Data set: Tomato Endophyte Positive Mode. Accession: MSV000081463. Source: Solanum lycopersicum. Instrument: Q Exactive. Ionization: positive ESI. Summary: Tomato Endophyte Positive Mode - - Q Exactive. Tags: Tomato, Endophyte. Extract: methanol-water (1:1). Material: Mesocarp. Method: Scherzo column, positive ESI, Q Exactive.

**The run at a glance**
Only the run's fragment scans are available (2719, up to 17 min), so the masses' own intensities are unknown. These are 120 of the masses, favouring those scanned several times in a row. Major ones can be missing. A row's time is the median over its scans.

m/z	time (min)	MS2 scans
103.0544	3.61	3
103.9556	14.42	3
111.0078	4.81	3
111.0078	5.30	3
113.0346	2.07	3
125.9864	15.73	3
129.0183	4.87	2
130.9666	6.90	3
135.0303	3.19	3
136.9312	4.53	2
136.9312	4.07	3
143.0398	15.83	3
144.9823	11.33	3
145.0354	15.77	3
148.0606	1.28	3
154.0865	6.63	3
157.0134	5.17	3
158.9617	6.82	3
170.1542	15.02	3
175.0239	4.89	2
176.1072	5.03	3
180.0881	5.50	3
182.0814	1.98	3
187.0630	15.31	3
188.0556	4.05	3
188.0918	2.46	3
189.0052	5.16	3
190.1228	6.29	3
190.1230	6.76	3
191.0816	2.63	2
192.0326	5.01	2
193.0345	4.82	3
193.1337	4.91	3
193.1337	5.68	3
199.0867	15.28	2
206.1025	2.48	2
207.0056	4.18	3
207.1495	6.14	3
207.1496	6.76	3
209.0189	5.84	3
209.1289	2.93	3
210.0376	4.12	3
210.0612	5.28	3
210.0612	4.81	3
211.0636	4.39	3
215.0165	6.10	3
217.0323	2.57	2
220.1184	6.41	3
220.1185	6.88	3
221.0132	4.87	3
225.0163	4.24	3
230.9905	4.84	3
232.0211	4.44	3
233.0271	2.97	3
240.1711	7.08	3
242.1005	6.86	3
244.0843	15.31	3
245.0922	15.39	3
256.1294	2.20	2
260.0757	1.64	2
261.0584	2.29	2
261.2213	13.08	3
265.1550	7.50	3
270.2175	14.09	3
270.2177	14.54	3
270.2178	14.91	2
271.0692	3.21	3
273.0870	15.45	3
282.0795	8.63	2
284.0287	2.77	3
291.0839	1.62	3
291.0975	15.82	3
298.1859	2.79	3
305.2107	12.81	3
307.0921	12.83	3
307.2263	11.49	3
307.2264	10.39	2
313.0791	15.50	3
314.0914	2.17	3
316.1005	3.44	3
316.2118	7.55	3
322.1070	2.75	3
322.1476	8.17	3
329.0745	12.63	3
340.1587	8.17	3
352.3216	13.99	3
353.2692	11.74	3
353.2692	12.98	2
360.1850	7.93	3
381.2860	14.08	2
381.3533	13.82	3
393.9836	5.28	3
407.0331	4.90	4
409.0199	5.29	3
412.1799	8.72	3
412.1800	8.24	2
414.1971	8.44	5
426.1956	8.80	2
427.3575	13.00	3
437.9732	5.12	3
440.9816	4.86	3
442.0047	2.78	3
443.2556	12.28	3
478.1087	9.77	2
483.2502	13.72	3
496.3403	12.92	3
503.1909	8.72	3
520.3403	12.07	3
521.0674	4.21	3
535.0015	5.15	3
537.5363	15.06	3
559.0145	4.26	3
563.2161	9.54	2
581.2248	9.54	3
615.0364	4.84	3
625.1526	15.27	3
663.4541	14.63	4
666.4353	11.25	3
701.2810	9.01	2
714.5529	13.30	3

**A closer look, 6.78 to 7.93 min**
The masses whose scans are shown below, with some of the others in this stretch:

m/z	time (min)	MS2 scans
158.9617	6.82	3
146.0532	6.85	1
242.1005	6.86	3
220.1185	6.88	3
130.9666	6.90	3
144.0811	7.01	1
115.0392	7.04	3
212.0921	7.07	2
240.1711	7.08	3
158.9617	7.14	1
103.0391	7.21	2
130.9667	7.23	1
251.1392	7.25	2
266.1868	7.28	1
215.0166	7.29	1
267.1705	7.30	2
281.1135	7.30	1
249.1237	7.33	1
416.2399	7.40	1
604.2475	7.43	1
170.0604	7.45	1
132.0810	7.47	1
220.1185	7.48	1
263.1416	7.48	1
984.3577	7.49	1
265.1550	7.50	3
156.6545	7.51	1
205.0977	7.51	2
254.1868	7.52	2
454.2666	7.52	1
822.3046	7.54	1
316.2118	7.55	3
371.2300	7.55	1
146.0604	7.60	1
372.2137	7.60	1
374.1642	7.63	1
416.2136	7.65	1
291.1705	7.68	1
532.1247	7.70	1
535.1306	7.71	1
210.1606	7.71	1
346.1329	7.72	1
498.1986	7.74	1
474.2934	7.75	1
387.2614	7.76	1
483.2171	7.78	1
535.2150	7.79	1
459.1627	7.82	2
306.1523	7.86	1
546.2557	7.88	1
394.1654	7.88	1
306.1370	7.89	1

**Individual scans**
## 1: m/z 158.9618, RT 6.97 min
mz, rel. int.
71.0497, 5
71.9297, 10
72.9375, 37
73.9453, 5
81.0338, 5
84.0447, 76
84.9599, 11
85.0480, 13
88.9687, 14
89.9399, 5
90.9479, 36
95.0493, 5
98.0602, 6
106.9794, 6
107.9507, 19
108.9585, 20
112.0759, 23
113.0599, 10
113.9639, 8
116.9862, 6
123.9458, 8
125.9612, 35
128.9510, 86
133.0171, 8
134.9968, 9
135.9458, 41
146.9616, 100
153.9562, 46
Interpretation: Reads as salt cluster ion.

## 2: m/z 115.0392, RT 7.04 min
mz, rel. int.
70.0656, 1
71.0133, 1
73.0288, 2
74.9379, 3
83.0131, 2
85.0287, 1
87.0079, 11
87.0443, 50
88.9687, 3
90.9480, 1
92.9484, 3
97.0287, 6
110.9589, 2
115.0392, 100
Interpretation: Ion C5H7O3+, likely [M+H]+ of C5H6O3; structure open.
Peaks: 87.0079 = C3H3O3+ (loss of C2H4); 87.0443 = C4H7O2+ (loss of CO); 97.0287 = C5H5O2+ (loss of H2O); 115.0392 = precursor
Candidates for C5H6O3 [M+H]+, with the chance of each: 2,3-dihydro-1,4-dioxepin-5-one, O=C1C=COCCO1, p=10%; 2H-pyran-4,5-diol, OC1=CCOC=C1O, p=3%; none of these, p=87%

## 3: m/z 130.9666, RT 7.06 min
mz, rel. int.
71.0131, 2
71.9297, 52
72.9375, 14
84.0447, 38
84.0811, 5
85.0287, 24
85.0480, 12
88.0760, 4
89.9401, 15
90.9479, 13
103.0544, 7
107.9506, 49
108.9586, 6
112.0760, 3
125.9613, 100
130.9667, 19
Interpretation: Reads as inorganic or metal-containing ion.

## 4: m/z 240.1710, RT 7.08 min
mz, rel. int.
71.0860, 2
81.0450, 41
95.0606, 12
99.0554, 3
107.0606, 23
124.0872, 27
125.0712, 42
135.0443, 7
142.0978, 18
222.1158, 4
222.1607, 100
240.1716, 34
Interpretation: Likely CCCCCC(=O)NC(CO)Cc1cnc[nH]1 (C12H21N3O2, [M+H]+). Likely class: Fatty Acyls.
Peaks: 81.0450 = C4H5N2+ from *Cc1cnc[nH]1; 95.0606 = C5H7N2+ (loss of C7H15NO2); 107.0606 = C6H7N2+ (loss of C6H15NO2); 124.0872 = C6H10N3+ (loss of C6H12O2); 125.0712 = C6H9N2O+ from *C(CO)Cc1cnc[nH]1; 142.0978 = C6H12N3O+ from *NC(CO)Cc1cnc[nH]1; 222.1607 = C12H20N3O+ (loss of H2O); 240.1716 = precursor
Candidates for C12H21N3O2 [M+H]+, with the chance of each: CCCCCC(=O)NC(CO)Cc1cnc[nH]1, p=73%; none of these, p=27%

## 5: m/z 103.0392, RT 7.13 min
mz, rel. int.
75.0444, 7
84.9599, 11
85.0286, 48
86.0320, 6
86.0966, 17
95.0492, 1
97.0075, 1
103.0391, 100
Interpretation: Neutral losses: H2O to 85.0286, CO to 75.0444. Low-mass fragments fit 85.0286 C4H5O2+, 75.0444 C3H7O2+. No confident formula. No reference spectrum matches.

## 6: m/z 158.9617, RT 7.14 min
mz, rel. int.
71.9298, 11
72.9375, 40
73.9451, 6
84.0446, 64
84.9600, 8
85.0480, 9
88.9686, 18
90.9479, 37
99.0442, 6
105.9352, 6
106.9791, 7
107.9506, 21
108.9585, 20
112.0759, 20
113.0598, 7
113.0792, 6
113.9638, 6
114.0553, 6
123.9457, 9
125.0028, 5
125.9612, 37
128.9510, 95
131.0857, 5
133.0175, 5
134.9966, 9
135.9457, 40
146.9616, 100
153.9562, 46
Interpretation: Reads as salt cluster ion.

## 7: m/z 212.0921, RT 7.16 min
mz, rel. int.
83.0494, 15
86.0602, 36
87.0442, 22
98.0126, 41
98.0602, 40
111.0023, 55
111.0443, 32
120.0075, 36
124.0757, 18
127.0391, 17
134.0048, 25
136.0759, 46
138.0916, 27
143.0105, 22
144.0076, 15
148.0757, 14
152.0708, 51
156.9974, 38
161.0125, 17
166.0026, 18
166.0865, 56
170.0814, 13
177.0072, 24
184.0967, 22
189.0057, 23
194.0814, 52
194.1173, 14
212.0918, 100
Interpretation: Ion C10H14NO4+, likely [M+H]+ of C10H13NO4; structure open.
Peaks: 83.0494 = C5H7O+ (loss of C5H7NO3); 86.0602 = C4H8NO+ (loss of C6H6O3); 87.0442 = C4H7O2+ (loss of C6H7NO2); 98.0602 = C5H8NO+ (loss of C5H6O3); 111.0443 = C6H7O2+ (loss of C4H7NO2); 124.0757 = C7H10NO+ (loss of C3H4O3); 127.0391 = C6H7O3+ (loss of C4H7NO); 136.0759 = C8H10NO+ (loss of C2H4O3); 138.0916 = C8H12NO+ (loss of C2H2O3); 148.0757 = C9H10NO+ (loss of CH2O2 + H2O); 152.0708 = C8H10NO2+ (loss of C2H4O2); 166.0865 = C9H12NO2+ (loss of CH2O2); 170.0814 = C8H12NO3+ (loss of C2H2O); 184.0967 = C9H14NO3+ (loss of CO); 194.0814 = C10H12NO3+ (loss of H2O); 212.0918 = precursor

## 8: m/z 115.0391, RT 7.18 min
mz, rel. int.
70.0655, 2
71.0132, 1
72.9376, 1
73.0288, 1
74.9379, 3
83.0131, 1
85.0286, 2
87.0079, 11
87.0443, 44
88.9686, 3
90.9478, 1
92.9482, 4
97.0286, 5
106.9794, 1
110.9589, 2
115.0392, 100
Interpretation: Ion C5H7O3+, likely [M+H]+ of C5H6O3; structure open.
Peaks: 85.0286 = C4H5O2+ (loss of CH2O); 87.0079 = C3H3O3+ (loss of C2H4); 87.0443 = C4H7O2+ (loss of CO); 97.0286 = C5H5O2+ (loss of H2O); 115.0392 = precursor
Candidates for C5H6O3 [M+H]+, with the chance of each: 2,3-dihydro-1,4-dioxepin-5-one, O=C1C=COCCO1, p=10%; 2H-pyran-4,5-diol, OC1=CCOC=C1O, p=3%; none of these, p=87%

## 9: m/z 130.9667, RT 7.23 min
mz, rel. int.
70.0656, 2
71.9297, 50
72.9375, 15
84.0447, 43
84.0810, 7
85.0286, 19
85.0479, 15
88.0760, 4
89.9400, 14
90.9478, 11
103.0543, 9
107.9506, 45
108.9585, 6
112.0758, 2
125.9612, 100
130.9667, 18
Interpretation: Reads as inorganic or metal-containing ion.

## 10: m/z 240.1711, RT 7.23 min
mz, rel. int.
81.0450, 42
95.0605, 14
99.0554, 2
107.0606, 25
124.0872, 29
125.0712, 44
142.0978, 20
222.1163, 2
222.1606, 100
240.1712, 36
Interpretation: Likely CCCCCC(=O)NC(CO)Cc1cnc[nH]1 (C12H21N3O2, [M+H]+). Likely class: Fatty Acyls.
Peaks: 81.0450 = C4H5N2+ from *Cc1cnc[nH]1; 95.0605 = C5H7N2+ (loss of C7H15NO2); 107.0606 = C6H7N2+ (loss of C6H15NO2); 124.0872 = C6H10N3+ (loss of C6H12O2); 125.0712 = C6H9N2O+ from *C(CO)Cc1cnc[nH]1; 142.0978 = C6H12N3O+ from *NC(CO)Cc1cnc[nH]1; 222.1606 = C12H20N3O+ (loss of H2O); 240.1712 = precursor
Candidates for C12H21N3O2 [M+H]+, with the chance of each: CCCCCC(=O)NC(CO)Cc1cnc[nH]1, p=73%; none of these, p=27%

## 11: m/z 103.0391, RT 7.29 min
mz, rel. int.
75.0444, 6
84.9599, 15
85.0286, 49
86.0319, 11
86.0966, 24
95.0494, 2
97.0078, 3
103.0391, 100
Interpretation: Neutral losses: H2O to 85.0286, CO to 75.0444. Low-mass fragments fit 85.0286 C4H5O2+, 75.0444 C3H7O2+. No confident formula. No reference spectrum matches.

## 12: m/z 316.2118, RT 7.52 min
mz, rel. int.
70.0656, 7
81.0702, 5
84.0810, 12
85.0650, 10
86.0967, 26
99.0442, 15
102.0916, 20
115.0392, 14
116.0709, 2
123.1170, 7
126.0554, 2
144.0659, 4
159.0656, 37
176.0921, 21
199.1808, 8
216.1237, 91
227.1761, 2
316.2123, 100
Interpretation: [M+H]+ of C16H29NO5; best candidate, uncertain: COC(=O)CCC(=O)OCCN1C(C)(C)CC(O)CC1(C)C.
Peaks: 70.0656 = C4H8N+; 81.0702 = C6H9+; 84.0810 = C5H10N+; 85.0650 = C5H9O+; 86.0967 = C5H12N+; 99.0442 = C5H7O2+; 102.0916 = C5H12NO+; 115.0392 = C5H7O3+; 123.1170 = C9H15+ (loss of C7H15NO5); 144.0659 = C6H10NO3+ (loss of C10H20O2); 159.0656 = C7H11O4+ (loss of C9H19NO); 176.0921 = C7H14NO4+ (loss of C9H16O); 216.1237 = C10H18NO4+ (loss of C6H12O); 316.2123 = precursor
Candidates for C16H29NO5 [M+H]+, with the chance of each: COC(=O)CCC(=O)OCCN1C(C)(C)CC(O)CC1(C)C, p=64%; C=C(CC(=O)OC)OOCCN1C(C)(C)CC(O)CC1(C)C, p=6%; COC(=O)CCC(=O)OCCN1C(C)(C)CCC(O)C1(C)C, p=3%; none of these, p=27%

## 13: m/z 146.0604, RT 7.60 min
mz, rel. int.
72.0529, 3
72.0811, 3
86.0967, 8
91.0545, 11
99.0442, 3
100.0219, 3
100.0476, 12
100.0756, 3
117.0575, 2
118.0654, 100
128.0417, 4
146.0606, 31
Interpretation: Ion formula C9H8NO+; adduct and structure open. A better scan would help confirm this.
Peaks: 91.0545 = C7H7+ (loss of C2HNO); 118.0654 = C8H8N+ (loss of CO); 146.0606 = precursor

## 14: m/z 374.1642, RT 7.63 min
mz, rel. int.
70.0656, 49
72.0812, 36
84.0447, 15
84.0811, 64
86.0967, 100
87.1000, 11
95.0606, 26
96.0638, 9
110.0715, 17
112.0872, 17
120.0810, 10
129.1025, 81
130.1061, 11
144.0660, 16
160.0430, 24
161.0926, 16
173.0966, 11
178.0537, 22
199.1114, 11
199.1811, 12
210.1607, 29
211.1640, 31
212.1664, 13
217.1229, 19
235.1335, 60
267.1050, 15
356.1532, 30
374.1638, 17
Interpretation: Neutral losses: H2O to 356.1532. Low-mass fragments fit 161.0926 C6H13N2O3+, 144.0660 C6H10NO3+, 129.1025 C6H13N2O+, 120.0810 C8H10N+, 95.0606 C5H7N2+, 86.0967 C5H12N+, 84.0811 C5H10N+, 84.0447 C4H6NO+, 72.0812 C4H10N+, 70.0656 C4H8N+. No confident formula. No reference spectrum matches.

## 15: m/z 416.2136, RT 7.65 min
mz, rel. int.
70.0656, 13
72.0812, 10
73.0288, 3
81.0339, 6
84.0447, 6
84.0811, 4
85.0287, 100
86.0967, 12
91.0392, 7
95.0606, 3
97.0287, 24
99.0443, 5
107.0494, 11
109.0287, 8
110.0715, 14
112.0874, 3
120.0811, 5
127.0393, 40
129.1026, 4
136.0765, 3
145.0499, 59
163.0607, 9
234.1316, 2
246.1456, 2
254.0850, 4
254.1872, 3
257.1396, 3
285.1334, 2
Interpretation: [M+NH4]+ of C16H30O11; a weak lead is CCCCOC1OC(CO)C(OC2OC(CO)C(O)C(O)C2O)C(O)C1O or something close to it.
Peaks: 81.0339 = C5H5O+; 85.0287 = C4H5O2+; 91.0392 = C3H7O3+; 97.0287 = C5H5O2+; 99.0443 = C5H7O2+; 107.0494 = C7H7O+; 109.0287 = C6H5O2+; 127.0393 = C6H7O3+; 145.0499 = C6H9O4+; 163.0607 = C6H11O5+
Candidates for C16H30O11 [M+NH4]+, with the chance of each: CCCCOC1OC(CO)C(OC2OC(CO)C(O)C(O)C2O)C(O)C1O, p=13%; none of these, p=87%

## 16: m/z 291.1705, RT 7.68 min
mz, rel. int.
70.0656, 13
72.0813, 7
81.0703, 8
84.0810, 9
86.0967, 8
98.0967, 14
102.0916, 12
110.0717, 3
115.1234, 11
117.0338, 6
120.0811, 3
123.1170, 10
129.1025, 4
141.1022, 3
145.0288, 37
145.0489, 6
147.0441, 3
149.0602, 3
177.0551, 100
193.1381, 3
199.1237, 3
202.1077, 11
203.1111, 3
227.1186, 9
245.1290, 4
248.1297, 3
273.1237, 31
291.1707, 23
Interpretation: Ion C16H23N2O3+, likely [M+H]+ of C16H22N2O3; structure open.
Peaks: 70.0656 = C4H8N+; 72.0813 = C4H10N+; 81.0703 = C6H9+; 84.0810 = C5H10N+; 86.0967 = C5H12N+; 98.0967 = C6H12N+ (loss of C10H11NO3); 102.0916 = C5H12NO+ (loss of C11H11NO2); 115.1234 = C6H15N2+ (loss of C10H8O3); 117.0338 = C8H5O+ (loss of C8H18N2O2); 123.1170 = C9H15+ (loss of C7H8N2O3); 145.0288 = C9H5O2+ (loss of C7H18N2O); 177.0551 = C10H9O3+ (loss of C6H14N2); 227.1186 = C14H15N2O+; 291.1707 = precursor
Candidates for C16H22N2O3 [M+H]+, with the chance of each: COc1cc(C=CC(=O)NC2CCN(C)CC2)ccc1O (in silico), p=16%; none of these, p=84%

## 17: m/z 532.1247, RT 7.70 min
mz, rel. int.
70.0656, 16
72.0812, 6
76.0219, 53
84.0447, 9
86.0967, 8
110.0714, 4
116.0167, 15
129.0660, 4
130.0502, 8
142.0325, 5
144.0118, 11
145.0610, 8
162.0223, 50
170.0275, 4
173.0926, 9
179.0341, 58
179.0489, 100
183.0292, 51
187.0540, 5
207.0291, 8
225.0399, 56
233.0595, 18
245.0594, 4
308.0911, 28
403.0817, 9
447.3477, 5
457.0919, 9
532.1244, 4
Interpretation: Low-mass fragments fit 145.0610 C5H9N2O3+, 130.0502 C5H8NO3+, 86.0967 C5H12N+, 84.0447 C4H6NO+, 72.0812 C4H10N+, 70.0656 C4H8N+. Ranked ion formulas (unconfirmed): C23H27NNaO10S+ 0.12. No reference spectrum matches.

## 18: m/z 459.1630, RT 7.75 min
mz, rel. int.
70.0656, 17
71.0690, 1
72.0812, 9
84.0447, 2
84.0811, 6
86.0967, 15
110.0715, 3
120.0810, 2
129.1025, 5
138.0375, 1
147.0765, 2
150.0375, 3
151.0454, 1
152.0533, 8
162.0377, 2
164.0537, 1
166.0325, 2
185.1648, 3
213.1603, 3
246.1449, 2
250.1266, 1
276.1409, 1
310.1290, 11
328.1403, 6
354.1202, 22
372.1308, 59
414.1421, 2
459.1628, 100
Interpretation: Low-mass fragments fit 129.1025 C6H13N2O+, 86.0967 C5H12N+, 84.0811 C5H10N+, 72.0812 C4H10N+, 70.0656 C4H8N+. Ranked ion formulas (unconfirmed): C20H31N2O6S2+ 0.17. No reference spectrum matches.

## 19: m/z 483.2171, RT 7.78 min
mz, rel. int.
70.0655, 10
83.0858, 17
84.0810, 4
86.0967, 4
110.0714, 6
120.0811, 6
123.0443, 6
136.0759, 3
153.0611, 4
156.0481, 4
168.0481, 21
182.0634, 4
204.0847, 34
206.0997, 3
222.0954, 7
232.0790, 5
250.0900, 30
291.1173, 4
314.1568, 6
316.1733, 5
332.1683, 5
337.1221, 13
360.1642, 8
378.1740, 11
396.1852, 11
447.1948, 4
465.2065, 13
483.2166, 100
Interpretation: Neutral losses: H2O to 465.2065, 2 H2O to 447.1948. Low-mass fragments fit 120.0811 C8H10N+, 110.0714 C5H8N3+, 86.0967 C5H12N+, 84.0810 C5H10N+, 83.0858 C6H11+, 70.0655 C4H8N+. Ranked ion formulas (unconfirmed): C23H35N2O7S+ 0.37. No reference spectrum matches.

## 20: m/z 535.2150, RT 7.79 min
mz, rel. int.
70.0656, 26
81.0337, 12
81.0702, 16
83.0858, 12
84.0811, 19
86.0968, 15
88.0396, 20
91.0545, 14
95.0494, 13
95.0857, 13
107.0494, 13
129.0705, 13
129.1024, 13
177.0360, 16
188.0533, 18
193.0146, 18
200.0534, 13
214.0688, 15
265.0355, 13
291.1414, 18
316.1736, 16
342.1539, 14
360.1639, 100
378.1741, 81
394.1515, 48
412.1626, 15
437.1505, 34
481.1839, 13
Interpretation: Neutral losses: 3 H2O to 481.1839. Low-mass fragments fit 129.0705 C10H9+, 107.0494 C7H7O+, 95.0857 C7H11+, 95.0494 C6H7O+, 91.0545 C7H7+, 88.0396 C3H6NO2+, 86.0968 C5H12N+, 84.0811 C5H10N+, 83.0858 C6H11+, 81.0702 C6H9+, 81.0337 C5H5O+, 70.0656 C4H8N+. No confident formula. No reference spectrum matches.

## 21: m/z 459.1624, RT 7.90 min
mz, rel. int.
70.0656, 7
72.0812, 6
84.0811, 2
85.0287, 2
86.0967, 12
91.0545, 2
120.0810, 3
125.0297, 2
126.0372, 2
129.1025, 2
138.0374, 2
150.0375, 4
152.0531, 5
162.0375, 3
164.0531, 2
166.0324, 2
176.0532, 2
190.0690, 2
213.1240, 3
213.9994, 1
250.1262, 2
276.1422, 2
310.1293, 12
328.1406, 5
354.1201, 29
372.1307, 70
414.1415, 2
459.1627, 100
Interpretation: Best ion formula, uncertain: C19H28N3O8S+. What was isolated is the M+1 isotope of that ion.

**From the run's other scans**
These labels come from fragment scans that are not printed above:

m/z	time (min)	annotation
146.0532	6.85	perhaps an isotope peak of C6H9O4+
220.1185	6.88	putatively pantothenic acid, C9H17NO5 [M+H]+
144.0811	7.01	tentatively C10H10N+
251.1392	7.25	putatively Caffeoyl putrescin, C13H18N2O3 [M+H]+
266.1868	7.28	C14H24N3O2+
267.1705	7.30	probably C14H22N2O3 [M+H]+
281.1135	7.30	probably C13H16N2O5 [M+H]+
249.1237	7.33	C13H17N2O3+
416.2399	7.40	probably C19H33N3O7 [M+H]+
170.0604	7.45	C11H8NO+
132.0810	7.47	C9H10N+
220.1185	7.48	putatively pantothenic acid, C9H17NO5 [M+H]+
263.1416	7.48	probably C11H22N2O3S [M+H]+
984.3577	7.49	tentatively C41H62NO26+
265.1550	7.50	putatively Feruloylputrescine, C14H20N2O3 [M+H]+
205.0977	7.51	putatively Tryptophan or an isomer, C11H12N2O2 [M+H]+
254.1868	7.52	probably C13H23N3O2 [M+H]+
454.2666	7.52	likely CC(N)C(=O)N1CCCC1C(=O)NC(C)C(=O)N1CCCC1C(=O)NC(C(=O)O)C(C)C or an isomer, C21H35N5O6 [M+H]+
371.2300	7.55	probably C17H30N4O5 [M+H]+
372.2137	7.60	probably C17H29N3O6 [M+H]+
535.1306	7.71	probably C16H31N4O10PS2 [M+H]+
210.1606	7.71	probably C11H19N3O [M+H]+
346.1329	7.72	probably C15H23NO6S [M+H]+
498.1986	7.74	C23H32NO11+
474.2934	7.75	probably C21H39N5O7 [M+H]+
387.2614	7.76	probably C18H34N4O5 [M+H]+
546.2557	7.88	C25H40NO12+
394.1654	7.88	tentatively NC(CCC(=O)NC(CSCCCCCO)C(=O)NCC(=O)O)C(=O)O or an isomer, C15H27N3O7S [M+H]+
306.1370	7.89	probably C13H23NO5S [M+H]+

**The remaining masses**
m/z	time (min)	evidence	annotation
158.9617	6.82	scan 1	probably a salt cluster ion
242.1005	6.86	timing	probably [M+Na]+ of the molecule that gives 220.1185 (putatively pantothenic acid)
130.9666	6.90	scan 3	probably an inorganic or metal-containing ion
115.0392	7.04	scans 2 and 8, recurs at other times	probably C5H6O3 [M+H]+ (perhaps background, or a peak's tail)
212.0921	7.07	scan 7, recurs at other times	probably C10H13NO4 [M+H]+ (perhaps background, or a peak's tail)
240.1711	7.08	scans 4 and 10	likely CCCCCC(=O)NC(CO)Cc1cnc[nH]1, C12H21N3O2 [M+H]+
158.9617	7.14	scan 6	probably a salt cluster ion
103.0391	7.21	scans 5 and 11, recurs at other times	unlabelled (perhaps background, or a peak's tail)
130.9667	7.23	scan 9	probably an inorganic or metal-containing ion
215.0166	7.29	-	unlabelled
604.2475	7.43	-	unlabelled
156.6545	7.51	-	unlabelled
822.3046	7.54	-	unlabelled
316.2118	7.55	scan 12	tentatively COC(=O)CCC(=O)OCCN1C(C)(C)CC(O)CC1(C)C, C16H29NO5 [M+H]+, usually a lab contaminant
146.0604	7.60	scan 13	probably C9H8NO+
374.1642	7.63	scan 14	unlabelled
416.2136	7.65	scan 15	tentatively CCCCOC1OC(CO)C(OC2OC(CO)C(O)C(O)C2O)C(O)C1O or an isomer, C16H30O11 [M+NH4]+
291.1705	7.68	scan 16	probably C16H22N2O3 [M+H]+
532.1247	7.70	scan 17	unlabelled
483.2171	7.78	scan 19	unlabelled
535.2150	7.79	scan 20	unlabelled
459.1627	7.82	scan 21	perhaps an isotope peak of C19H28N3O8S+
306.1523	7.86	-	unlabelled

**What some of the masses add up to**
- At 6.88 min, 2 masses probably come from one molecule, putatively pantothenic acid (C9H17NO5): 220.1185 [M+H]+ and 242.1005 [M+Na]+.